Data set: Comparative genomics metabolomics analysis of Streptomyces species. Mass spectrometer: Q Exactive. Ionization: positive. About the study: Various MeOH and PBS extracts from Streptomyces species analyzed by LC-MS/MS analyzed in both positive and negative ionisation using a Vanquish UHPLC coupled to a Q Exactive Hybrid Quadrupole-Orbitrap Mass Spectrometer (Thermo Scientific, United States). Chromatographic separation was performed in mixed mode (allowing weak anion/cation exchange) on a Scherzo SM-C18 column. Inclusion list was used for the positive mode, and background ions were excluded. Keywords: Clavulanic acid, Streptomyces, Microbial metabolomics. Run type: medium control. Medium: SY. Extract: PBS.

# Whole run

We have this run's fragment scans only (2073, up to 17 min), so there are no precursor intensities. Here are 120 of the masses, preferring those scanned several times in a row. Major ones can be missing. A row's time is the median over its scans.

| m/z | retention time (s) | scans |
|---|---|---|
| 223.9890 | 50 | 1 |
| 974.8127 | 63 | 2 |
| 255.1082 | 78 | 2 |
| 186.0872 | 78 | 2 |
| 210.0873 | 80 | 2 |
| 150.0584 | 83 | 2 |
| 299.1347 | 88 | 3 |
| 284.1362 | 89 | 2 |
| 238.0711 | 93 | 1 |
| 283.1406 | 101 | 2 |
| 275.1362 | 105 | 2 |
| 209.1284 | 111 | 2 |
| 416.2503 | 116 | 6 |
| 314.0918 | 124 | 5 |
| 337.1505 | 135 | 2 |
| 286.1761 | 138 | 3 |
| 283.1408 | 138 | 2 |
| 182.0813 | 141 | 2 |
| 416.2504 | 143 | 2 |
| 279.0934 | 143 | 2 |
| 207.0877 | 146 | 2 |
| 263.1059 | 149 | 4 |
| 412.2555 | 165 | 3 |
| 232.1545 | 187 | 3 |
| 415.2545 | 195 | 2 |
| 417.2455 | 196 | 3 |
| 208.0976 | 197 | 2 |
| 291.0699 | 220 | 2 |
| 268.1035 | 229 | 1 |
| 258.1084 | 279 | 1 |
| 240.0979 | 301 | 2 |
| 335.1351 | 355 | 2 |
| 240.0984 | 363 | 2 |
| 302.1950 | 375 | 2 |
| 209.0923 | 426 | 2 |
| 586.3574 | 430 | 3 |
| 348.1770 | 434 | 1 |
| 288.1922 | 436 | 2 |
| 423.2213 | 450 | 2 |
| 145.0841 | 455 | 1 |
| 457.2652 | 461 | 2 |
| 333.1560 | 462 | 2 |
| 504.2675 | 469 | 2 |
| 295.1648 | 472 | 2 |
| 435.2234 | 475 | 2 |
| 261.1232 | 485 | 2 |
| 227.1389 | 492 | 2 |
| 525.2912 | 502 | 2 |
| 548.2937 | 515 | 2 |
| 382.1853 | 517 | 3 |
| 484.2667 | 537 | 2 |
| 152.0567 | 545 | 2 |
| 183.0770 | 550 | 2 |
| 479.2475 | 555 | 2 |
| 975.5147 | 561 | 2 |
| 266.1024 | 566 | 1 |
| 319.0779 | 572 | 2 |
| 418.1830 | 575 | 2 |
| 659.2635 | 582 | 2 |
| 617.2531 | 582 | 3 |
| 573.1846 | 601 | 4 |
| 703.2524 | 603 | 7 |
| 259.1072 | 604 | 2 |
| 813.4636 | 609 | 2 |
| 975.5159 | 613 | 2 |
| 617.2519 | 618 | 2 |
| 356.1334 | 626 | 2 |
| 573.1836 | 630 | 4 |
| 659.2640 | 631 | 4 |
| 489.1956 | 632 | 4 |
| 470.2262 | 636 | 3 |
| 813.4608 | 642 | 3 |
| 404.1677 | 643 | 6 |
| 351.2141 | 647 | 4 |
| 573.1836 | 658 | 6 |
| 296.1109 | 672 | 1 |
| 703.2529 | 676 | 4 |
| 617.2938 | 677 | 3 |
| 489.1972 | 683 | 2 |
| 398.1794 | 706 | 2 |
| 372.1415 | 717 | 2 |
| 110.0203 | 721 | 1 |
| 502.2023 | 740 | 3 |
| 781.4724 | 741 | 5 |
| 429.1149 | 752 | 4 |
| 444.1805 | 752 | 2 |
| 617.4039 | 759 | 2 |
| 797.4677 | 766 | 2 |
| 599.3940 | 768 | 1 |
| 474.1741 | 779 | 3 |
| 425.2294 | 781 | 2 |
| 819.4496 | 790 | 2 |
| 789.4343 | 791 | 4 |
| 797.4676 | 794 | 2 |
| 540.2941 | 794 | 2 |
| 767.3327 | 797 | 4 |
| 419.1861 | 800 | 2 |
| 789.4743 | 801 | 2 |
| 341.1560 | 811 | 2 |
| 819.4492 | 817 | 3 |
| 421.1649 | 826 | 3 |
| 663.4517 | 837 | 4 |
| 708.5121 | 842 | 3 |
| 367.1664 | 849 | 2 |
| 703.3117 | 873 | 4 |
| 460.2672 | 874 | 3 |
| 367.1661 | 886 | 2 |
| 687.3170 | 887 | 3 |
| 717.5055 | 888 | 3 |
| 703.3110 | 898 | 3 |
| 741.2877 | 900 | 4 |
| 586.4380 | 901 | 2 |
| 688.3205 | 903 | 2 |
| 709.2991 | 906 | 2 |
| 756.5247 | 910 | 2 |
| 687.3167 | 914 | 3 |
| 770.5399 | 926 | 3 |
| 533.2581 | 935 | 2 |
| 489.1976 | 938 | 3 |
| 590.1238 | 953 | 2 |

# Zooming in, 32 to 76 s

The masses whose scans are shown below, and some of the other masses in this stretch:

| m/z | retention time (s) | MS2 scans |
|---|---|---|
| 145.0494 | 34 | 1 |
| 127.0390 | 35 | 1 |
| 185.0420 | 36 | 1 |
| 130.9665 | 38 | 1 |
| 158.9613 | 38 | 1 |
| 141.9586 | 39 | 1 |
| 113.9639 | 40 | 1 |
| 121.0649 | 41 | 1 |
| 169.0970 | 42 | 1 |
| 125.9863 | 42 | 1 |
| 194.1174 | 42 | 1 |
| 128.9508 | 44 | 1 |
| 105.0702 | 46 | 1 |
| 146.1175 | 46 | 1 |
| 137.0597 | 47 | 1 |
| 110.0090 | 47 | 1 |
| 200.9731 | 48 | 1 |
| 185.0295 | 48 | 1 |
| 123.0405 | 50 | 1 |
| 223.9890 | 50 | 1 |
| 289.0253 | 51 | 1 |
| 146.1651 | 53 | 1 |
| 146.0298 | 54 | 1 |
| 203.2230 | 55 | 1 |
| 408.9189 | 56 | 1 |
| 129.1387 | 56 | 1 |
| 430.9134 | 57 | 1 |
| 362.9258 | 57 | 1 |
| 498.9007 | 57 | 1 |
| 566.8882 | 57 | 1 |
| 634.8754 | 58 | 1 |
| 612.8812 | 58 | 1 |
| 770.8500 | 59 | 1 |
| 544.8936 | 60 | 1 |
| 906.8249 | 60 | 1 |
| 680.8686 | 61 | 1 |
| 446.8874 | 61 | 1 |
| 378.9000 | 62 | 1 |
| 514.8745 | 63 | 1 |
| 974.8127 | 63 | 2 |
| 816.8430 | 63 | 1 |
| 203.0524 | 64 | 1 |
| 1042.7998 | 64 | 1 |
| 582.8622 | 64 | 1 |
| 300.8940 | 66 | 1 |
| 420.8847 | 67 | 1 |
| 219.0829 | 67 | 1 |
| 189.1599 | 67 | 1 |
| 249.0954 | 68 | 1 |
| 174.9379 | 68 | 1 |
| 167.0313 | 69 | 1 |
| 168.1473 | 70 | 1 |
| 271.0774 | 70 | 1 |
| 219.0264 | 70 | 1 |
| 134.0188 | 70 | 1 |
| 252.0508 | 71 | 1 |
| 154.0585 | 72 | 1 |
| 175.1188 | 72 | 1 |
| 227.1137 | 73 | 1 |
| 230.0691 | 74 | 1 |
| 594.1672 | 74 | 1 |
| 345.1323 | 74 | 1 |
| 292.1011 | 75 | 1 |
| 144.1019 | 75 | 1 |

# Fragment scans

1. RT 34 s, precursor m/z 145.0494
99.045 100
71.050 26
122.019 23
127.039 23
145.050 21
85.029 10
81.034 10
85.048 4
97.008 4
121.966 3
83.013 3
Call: Composition C6H9O4+; not identified further. (p = 1.00).
Fragment ions: 145.050 precursor; 127.039 C6H7O3+ (loss of H2O); 99.045 C5H7O2+ (loss of CH2O2); 85.029 C4H5O2+ (loss of C2H4O2); 81.034 C5H5O+ (loss of CH2O2 + H2O); 71.050 C4H7O+ (loss of C2H2O3)

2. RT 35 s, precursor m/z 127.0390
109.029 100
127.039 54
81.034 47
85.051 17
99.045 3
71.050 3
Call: Composition C6H7O3+; not identified further. (p = 1.00).
Fragment ions: 127.039 precursor; 109.029 C6H5O2+ (loss of H2O); 81.034 C5H5O+ (loss of CH2O2)

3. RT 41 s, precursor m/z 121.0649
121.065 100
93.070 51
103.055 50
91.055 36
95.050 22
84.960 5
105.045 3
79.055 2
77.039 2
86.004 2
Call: Composition C8H9O+; not identified further. (p = 1.00). Class: Benzene and substituted derivatives.
Fragment ions: 121.065 precursor; 103.055 C8H7+ (loss of H2O); 95.050 C6H7O+ (loss of C2H2); 93.070 C7H9+ (loss of CO); 91.055 C7H7+ (loss of CH2O); 79.055 C6H7+ (loss of C2H2O)

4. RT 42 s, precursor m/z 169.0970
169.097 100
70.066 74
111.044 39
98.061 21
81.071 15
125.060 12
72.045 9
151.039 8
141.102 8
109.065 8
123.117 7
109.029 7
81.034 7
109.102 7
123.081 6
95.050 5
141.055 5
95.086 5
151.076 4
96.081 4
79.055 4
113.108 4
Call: Composition C8H13N2O2+; not identified further. (p = 0.99).
Fragment ions: 169.097 precursor; 141.102 C7H13N2O+ (loss of CO); 125.060 C7H9O2+ (loss of CH4N2); 113.108 C6H13N2+ (loss of C2O2); 111.044 C6H7O2+ (loss of C2H6N2); 109.065 C7H9O+ (loss of CH4N2O); 109.029 C6H5O2+ (loss of C2H8N2); 98.061 C5H8NO+ (loss of C3H5NO); 96.081 C6H10N+ (loss of C2H3NO2); 95.086 C7H11+ (loss of CH2N2O2); 95.050 C6H7O+ (loss of C2H6N2O); 81.071 C6H9+ (loss of C2H4N2O2); 81.034 C5H5O+ (loss of C3H8N2O); 79.055 C6H7+ (loss of C2H6N2O2); 72.045 C3H6NO+ (loss of C5H7NO); 70.066 C4H8N+ (loss of C4H5NO2)

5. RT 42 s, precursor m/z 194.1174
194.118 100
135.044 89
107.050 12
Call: Composition C11H16NO2+; not identified further. (p = 0.99).
Fragment ions: 194.118 precursor; 135.044 C8H7O2+ (loss of C3H9N); 107.050 C7H7O+ (loss of C4H9NO)

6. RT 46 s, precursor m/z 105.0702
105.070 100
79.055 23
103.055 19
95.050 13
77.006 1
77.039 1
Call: Composition C8H9+; not identified further.

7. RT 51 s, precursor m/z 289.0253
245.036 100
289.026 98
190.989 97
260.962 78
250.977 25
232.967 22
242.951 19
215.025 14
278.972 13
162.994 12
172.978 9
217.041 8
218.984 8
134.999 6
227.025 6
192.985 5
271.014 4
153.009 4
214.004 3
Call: Best ion formula, uncertain: C11H8F3N2O2S+. (p = 0.88).
Fragment ions: 289.026 precursor; 271.014 C11H6F3N2OS+ (loss of H2O); 245.036 C10H8F3N2S+ (loss of CO2); 218.984 C7H2F3N2OS+ (loss of C4H6O); 217.041 C11H6FN2O2+; 190.989 C6H2F3N2S+ (loss of C5H6O2)

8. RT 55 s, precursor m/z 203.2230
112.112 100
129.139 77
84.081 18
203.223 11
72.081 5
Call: Best structure, with high confidence: Spermine, NCCCNCCCCNCCCN (C10H26N4, [M+H]+).

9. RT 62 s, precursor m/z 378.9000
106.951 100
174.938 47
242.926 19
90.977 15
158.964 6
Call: Reads as inorganic or metal-containing ion. (p = 0.80)

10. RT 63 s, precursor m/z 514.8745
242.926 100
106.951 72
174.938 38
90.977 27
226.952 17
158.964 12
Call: Reads as inorganic or metal-containing ion. (p = 0.80)

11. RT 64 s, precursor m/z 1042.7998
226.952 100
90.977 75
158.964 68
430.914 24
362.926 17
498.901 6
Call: Reads as salt cluster ion. (p = 0.90)

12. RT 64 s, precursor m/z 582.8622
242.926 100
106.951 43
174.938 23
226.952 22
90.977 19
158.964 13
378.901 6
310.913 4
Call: Reads as inorganic or metal-containing ion. (p = 0.80)

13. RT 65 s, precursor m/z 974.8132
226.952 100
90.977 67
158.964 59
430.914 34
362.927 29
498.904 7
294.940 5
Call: Reads as salt cluster ion. (p = 0.88)

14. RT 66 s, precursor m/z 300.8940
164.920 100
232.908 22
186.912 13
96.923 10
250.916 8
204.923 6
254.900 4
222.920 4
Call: Reads as inorganic or metal-containing ion. (p = 0.80)

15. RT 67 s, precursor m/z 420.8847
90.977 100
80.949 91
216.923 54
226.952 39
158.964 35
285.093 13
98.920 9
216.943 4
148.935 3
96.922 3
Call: Reads as inorganic or metal-containing ion. (p = 0.80)

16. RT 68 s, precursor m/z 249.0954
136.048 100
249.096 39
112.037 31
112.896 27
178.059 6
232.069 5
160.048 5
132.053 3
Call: [M+Na]+ of C9H14N4O3, probably Carnosine, NCCC(=O)NC(Cc1cnc[nH]1)C(=O)O. (p = 0.72). Class: Peptidomimetics.
Fragment ions: 249.096 precursor; 232.069 C9H11N3NaO3+ (loss of NH3); 178.059 C6H9N3NaO2+ (loss of C3H5NO); 160.048 C6H7N3NaO+ (loss of C3H7NO2); 136.048 C4H7N3NaO+ (loss of C5H7NO2); 112.037 C3H7NNaO2+ (loss of C6H7N3O)
Structure candidates for C9H14N4O3 [M+Na]+, most likely first: Carnosine, NCCC(=O)NC(Cc1cnc[nH]1)C(=O)O (72%); other (28%)

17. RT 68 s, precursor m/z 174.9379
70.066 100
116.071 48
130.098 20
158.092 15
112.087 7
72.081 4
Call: Probably not a sample metabolite as such: salt cluster ion, C2H2O4Na2K+. A better scan would help confirm this. (p = 0.89)

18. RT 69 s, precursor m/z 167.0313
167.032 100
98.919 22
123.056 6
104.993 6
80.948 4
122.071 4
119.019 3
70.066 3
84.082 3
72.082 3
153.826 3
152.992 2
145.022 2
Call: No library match. Formula: undetermined.

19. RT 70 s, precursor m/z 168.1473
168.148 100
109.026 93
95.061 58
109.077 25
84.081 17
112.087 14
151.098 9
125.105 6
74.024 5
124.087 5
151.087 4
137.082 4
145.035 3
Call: Best ion formula, uncertain: C7H19N3Na+. Another ion of the same compound would help confirm this.

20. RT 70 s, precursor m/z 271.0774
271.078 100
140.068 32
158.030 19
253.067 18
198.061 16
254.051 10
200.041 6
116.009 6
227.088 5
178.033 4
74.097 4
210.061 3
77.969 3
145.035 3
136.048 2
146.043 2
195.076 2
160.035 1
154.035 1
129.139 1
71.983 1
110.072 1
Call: Elutes with scan 16, and the two masses fit one molecule, C9H14N4O3, as [M+Na]+ there and [M+2Na-H]+ here. From this scan alone: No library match. Formula: undetermined. Precursor loses NH3 to 254.051, H2O to 253.067, CO2 to 227.088.

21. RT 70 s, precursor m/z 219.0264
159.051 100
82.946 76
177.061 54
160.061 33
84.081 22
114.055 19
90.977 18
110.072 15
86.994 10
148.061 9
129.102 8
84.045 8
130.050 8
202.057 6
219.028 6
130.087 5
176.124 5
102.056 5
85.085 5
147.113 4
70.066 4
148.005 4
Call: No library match. Formula: undetermined. Low-mass fragments fit 130.050 C5H8NO3+, 114.055 C5H8NO2+, 110.072 C5H8N3+, 84.045 C4H6NO+.

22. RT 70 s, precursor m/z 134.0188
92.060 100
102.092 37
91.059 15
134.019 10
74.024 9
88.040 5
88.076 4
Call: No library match. Formula: undetermined.

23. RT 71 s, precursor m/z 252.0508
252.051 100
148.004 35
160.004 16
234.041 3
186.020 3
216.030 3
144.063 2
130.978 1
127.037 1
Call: [M+Na]+ of C6H15NO6S; best candidate, uncertain: TES, O=S(=O)(O)CCNC(CO)(CO)CO. (p = 0.54).
Fragment ions: 252.051 precursor; 234.041 C6H13NNaO5S+ (loss of H2O); 160.004 C3H7NNaO3S+ (loss of C3H8O3); 148.004 C2H7NNaO3S+ (loss of C4H8O3); 144.063 C4H11NNaO3+ (loss of C2H4O3S); 130.978 C2H4NaO3S+ (loss of C4H11NO3)
Structure candidates for C6H15NO6S [M+Na]+, most likely first: TES, O=S(=O)(O)CCNC(CO)(CO)CO (54%); O=S(=O)(O)CCNCC(O)C(O)CO (13%); O=S(=O)(O)CCNCC(O)(CO)CO (in silico) (4%); other (29%)

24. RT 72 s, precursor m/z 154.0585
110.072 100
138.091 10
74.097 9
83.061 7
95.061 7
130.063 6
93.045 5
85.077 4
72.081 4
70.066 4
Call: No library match. Formula: undetermined. Low-mass fragments fit 83.061 C4H7N2+.

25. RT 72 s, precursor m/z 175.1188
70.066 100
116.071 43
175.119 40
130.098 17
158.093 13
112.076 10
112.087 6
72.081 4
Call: [M+H]+ of C6H14N4O2, probably Arginine, NC(N)=NCCCC(N)C(=O)O. (p = 0.84). Class: Carboxylic acids and derivatives.
Fragment ions: 175.119 precursor; 158.093 C6H12N3O2+ (loss of NH3); 130.098 C5H12N3O+ (loss of CH3NO); 116.071 C5H10NO2+ from *CCCC(N)C(=O)O; 112.087 C5H10N3+ (loss of CH5NO2); 72.081 C4H10N+ (loss of C2H5N3O2); 70.066 C4H8N+ (loss of C2H7N3O2)
Structure candidates for C6H14N4O2 [M+H]+, most likely first: Arginine, NC(N)=NCCCC(N)C(=O)O (84%); other (16%)

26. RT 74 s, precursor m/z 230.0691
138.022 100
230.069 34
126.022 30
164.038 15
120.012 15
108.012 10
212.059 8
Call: Appears at about the same time as scan 23, and together they fit one molecule, C6H15NO6S, as [M+Na]+ there and [M+H]+ here. TES, C6H15NO6S, [M+H]+, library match (level 2). SMILES O=S(=O)(O)CCNC(CO)(CO)CO Isomers are not excluded. (Organic acids and derivatives > Organic sulfonic acids and derivatives).
Fragment ions: 230.069 precursor; 212.059 C6H14NO5S+ (loss of H2O); 164.038 C5H10NO3S+; 138.022 C3H8NO3S+ (loss of C3H8O3); 126.022 C2H8NO3S+ (loss of C4H8O3); 120.012 C3H6NO2S+; 108.012 C2H6NO2S+ (loss of C4H10O4)

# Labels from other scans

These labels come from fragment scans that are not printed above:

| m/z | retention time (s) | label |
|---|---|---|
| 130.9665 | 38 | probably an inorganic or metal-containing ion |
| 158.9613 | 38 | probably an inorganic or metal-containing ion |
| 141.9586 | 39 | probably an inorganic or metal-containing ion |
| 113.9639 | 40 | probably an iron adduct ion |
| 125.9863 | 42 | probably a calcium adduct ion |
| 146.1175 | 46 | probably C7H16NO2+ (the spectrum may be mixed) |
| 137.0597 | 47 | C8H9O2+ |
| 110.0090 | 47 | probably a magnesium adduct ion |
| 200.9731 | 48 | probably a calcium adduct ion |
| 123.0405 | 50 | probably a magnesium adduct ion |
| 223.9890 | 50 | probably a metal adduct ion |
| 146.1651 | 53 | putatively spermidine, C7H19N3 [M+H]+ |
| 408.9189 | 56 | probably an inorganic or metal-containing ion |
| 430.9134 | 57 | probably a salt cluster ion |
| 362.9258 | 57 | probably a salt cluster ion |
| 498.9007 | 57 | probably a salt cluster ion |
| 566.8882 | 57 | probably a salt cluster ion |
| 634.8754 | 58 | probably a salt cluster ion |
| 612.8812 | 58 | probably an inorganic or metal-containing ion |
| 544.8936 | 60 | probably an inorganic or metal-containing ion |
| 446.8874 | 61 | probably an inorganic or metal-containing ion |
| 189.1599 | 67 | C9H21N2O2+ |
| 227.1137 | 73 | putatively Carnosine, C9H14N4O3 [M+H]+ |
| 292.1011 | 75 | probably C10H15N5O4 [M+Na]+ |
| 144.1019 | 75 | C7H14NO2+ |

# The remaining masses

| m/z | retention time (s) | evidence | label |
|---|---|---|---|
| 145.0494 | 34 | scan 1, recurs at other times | C6H9O4+ (perhaps background, or a peak's tail) |
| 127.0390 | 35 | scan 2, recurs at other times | C6H7O3+ (perhaps background, or a peak's tail) |
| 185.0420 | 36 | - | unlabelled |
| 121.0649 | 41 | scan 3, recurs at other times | C8H9O+ (perhaps background, or a peak's tail) |
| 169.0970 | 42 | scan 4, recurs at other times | C8H13N2O2+ (perhaps background, or a peak's tail) |
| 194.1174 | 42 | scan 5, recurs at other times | C11H16NO2+ (perhaps background, or a peak's tail) |
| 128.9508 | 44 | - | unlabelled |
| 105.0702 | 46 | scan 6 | probably C8H9+ |
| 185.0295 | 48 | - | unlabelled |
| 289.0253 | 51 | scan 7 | tentatively C11H8F3N2O2S+ |
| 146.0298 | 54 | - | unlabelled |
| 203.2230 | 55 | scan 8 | likely Spermine, C10H26N4 [M+H]+ |
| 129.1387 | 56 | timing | probably [M+H-NH3]+ of the molecule that gives 146.1651 (putatively spermidine) |
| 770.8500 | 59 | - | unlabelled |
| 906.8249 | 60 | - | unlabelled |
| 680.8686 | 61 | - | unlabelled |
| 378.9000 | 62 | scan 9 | probably an inorganic or metal-containing ion |
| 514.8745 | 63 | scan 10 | probably an inorganic or metal-containing ion |
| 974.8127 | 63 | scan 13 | probably a salt cluster ion |
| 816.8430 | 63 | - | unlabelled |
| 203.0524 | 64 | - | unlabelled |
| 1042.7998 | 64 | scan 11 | probably a salt cluster ion |
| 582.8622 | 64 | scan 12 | probably an inorganic or metal-containing ion |
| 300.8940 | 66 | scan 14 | probably an inorganic or metal-containing ion |
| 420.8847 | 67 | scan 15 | probably an inorganic or metal-containing ion |
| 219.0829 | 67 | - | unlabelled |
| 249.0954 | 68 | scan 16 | likely Carnosine, C9H14N4O3 [M+Na]+ |
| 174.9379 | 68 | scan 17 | probably a salt cluster ion |
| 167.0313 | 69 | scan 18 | unlabelled |
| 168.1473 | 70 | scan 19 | tentatively C7H19N3Na+ |
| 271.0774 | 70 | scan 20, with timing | probably [M+2Na-H]+ of the molecule that gives 249.0954 (likely Carnosine) |
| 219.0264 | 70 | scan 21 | unlabelled |
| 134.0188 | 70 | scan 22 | unlabelled |
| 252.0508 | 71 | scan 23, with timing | probably [M+Na]+ of the molecule that gives 230.0691 (putatively TES), usually a lab contaminant |
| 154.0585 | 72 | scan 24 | unlabelled |
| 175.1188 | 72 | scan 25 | likely Arginine, C6H14N4O2 [M+H]+ |
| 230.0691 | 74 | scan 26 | putatively TES, C6H15NO6S [M+H]+, usually a lab contaminant |
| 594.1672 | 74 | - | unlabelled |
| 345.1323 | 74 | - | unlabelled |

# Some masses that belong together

- At 53 s, 2 masses probably come from one molecule, putatively spermidine (C7H19N3): 146.1651 [M+H]+ and 129.1387 [M+H-NH3]+.
- At 68 s, 2 masses probably come from one molecule, likely Carnosine (C9H14N4O3): 249.0954 [M+Na]+ and 271.0774 [M+2Na-H]+.
- At 74 s, 2 masses probably come from one molecule, putatively TES (C6H15NO6S), usually a lab contaminant: 230.0691 [M+H]+ and 252.0508 [M+Na]+.